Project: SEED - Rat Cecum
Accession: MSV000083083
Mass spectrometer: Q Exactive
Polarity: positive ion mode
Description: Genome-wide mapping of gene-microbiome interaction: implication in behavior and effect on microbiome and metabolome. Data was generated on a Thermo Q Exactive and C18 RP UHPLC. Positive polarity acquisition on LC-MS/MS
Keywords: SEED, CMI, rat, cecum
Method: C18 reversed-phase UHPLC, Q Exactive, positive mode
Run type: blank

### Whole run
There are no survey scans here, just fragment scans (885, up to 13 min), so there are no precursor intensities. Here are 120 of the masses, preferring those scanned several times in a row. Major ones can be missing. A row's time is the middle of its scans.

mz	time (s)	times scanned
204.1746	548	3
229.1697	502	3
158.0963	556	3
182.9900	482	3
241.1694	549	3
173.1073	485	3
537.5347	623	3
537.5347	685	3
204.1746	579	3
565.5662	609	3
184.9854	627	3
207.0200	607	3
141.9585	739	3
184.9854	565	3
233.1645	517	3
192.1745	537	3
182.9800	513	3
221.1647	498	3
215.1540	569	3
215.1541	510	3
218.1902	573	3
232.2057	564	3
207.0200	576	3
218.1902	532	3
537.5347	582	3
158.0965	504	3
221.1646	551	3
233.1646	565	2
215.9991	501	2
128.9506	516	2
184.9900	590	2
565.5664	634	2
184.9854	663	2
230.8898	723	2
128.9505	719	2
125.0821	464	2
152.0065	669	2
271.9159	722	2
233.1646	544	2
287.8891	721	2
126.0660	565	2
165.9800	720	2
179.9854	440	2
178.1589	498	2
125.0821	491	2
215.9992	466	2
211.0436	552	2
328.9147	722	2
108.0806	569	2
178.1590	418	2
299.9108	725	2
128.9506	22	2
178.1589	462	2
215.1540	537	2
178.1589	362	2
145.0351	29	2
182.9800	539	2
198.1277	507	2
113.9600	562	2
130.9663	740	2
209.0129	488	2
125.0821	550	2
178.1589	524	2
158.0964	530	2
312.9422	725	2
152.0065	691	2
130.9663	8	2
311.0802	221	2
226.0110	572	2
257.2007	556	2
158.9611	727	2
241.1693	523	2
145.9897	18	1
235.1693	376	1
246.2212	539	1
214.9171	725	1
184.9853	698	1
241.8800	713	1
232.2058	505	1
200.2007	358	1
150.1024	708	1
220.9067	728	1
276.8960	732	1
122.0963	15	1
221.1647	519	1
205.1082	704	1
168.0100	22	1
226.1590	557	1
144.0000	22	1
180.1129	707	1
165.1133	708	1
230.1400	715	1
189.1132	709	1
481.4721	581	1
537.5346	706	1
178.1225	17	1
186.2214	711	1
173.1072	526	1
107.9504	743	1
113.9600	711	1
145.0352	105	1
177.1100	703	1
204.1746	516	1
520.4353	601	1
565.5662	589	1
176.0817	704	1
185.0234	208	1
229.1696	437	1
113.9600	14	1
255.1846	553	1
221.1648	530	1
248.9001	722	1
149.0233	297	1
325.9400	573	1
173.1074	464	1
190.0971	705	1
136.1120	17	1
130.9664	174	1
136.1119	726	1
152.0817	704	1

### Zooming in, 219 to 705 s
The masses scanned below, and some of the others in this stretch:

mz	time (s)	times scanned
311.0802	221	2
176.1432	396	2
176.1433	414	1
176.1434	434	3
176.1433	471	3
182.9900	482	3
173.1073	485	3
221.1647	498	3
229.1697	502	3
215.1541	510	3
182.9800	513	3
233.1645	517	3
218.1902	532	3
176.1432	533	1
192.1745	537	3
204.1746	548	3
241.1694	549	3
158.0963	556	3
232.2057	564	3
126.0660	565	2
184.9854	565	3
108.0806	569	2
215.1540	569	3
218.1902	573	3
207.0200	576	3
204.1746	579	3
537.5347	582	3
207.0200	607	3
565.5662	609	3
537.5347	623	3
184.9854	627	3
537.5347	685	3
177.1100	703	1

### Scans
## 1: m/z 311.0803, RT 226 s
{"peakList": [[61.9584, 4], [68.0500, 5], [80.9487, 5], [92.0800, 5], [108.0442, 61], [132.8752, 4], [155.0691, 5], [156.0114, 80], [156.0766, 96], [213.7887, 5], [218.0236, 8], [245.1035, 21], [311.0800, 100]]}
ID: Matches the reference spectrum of Sulfadimethoxine. Formula C12H14N4O4S, ion [M+H]+, structure COc1cc(NS(=O)(=O)c2ccc(N)cc2)nc(OC)n1. Belongs to Benzenoids / Benzene and substituted derivatives.
Fragment ions: 311.0800 C12H15N4O4S+ (precursor); 245.1035 C12H13N4O2+ (loss of H2O2S); 218.0236 C6H8N3O4S+ (loss of C6H7N); 156.0766 C6H10N3O2+; 156.0114 C6H6NO2S+; 108.0442 C6H6NO+

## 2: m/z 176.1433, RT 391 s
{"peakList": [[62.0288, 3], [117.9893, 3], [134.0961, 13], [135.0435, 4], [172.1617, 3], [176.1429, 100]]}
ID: The ion is C12H18N+. (p = 0.97).
Fragment ions: 176.1429 C12H18N+ (precursor); 134.0961 C9H12N+ (loss of C3H6)

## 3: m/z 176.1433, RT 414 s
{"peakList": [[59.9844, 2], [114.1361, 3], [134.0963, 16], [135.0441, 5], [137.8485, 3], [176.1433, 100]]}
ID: The ion is C12H18N+. (p = 0.98).
Fragment ions: 176.1433 C12H18N+ (precursor); 134.0963 C9H12N+ (loss of C3H6)

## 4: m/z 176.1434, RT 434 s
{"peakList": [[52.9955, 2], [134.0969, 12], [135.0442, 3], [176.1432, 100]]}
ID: The ion is C12H18N+. (p = 0.95).
Fragment ions: 176.1432 C12H18N+ (precursor); 134.0969 C9H12N+ (loss of C3H6)

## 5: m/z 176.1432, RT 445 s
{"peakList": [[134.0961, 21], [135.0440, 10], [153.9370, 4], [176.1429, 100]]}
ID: The ion is C12H18N+. (p = 0.99).
Fragment ions: 176.1429 C12H18N+ (precursor); 134.0961 C9H12N+ (loss of C3H6)

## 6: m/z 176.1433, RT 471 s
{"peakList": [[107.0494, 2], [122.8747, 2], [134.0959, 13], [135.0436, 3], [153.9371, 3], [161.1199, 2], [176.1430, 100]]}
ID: The ion is C12H18N+. (p = 1.00).
Fragment ions: 176.1430 C12H18N+ (precursor); 161.1199 C11H15N+•; 134.0959 C9H12N+ (loss of C3H6)

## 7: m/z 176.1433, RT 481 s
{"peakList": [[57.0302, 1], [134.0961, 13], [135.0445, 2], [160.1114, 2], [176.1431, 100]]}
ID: The ion is C12H18N+. (p = 1.00).
Fragment ions: 176.1431 C12H18N+ (precursor); 160.1114 C11H14N+ (loss of CH4); 134.0961 C9H12N+ (loss of C3H6)

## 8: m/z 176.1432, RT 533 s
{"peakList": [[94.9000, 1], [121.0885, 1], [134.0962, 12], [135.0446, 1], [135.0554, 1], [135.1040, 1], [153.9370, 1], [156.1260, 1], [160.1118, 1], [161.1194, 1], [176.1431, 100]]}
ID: The ion is C12H18N+. (p = 1.00).
Fragment ions: 176.1431 C12H18N+ (precursor); 160.1118 C11H14N+ (loss of CH4); 134.0962 C9H12N+ (loss of C3H6)

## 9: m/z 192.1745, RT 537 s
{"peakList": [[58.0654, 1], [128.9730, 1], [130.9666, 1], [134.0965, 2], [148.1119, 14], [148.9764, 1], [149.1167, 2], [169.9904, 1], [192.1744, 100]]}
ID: The ion is C13H22N+. (p = 1.00).
Fragment ions: 192.1744 C13H22N+ (precursor); 148.1119 C10H14N+ (loss of C3H8); 134.0965 C9H12N+ (loss of C4H10); 58.0654 C3H8N+

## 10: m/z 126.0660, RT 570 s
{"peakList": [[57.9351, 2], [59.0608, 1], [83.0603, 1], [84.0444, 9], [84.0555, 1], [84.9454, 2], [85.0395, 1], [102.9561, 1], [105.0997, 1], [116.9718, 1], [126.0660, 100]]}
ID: C5H8N3O+; most likely C5H7N3O as [M+H]+. No structure assigned. (p = 0.99).
Fragment ions: 126.0660 C5H8N3O+ (precursor); 85.0395 C3H5N2O+ (loss of C2H3N); 84.0555 C3H6N3+ (loss of C2H2O); 84.0444 C4H6NO+ (loss of CH2N2); 83.0603 C4H7N2+ (loss of HNCO); 59.0608 C2H7N2+ (loss of C3HNO)
Possible structures for C5H7N3O [M+H]+ (probability): 2-amino-4-hydroxy-6-methylpyrimidine, Cc1cc(O)nc(N)n1 (0.48); something else (0.52)

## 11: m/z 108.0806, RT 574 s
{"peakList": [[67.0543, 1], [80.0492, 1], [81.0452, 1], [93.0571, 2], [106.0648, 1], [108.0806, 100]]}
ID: The ion is C7H10N+. (p = 1.00).
Fragment ions: 108.0806 C7H10N+ (precursor); 93.0571 C6H7N+•; 80.0492 C5H6N+ (loss of C2H4); 67.0543 C5H7+ (loss of C2H3N)

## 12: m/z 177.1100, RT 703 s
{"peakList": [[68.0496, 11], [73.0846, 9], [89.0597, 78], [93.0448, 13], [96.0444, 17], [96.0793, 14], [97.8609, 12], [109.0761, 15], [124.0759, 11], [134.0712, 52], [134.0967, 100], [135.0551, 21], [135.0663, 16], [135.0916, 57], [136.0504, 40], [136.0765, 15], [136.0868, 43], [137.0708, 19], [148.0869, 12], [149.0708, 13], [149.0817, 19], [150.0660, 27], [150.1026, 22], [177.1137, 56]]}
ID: The ion at 89.0597 would be the monomer if this is a proton-bound dimer. Formula: undetermined. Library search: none.

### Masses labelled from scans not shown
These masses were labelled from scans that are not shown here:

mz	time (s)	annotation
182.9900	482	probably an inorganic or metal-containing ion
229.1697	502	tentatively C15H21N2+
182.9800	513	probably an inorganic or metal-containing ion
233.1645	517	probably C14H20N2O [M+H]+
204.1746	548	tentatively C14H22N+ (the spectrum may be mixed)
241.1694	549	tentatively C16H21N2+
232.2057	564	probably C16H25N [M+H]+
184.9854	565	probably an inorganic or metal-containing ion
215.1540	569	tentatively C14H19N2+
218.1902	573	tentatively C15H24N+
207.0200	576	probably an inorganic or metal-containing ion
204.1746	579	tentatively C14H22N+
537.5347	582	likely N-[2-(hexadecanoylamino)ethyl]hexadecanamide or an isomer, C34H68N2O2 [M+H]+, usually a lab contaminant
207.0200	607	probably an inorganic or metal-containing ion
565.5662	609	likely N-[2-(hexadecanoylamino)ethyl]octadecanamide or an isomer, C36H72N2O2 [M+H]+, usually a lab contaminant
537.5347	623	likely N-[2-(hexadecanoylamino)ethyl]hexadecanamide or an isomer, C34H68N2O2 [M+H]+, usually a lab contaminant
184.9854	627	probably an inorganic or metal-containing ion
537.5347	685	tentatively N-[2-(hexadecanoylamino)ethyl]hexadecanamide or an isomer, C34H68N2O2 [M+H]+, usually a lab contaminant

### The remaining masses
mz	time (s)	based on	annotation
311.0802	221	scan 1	putatively Sulfadimethoxine, C12H14N4O4S [M+H]+, often an added standard
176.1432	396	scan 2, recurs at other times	C12H18N+ (perhaps background, or a peak's tail)
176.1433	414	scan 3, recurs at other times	C12H18N+ (perhaps background, or a peak's tail)
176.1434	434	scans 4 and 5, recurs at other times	C12H18N+ (perhaps background, or a peak's tail)
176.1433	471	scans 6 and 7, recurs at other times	C12H18N+ (perhaps background, or a peak's tail)
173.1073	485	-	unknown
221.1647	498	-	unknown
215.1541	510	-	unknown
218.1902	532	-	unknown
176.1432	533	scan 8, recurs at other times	C12H18N+ (perhaps background, or a peak's tail)
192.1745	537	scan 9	C13H22N+
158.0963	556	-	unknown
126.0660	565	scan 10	probably C5H7N3O [M+H]+
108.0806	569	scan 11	C7H10N+
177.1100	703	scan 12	unknown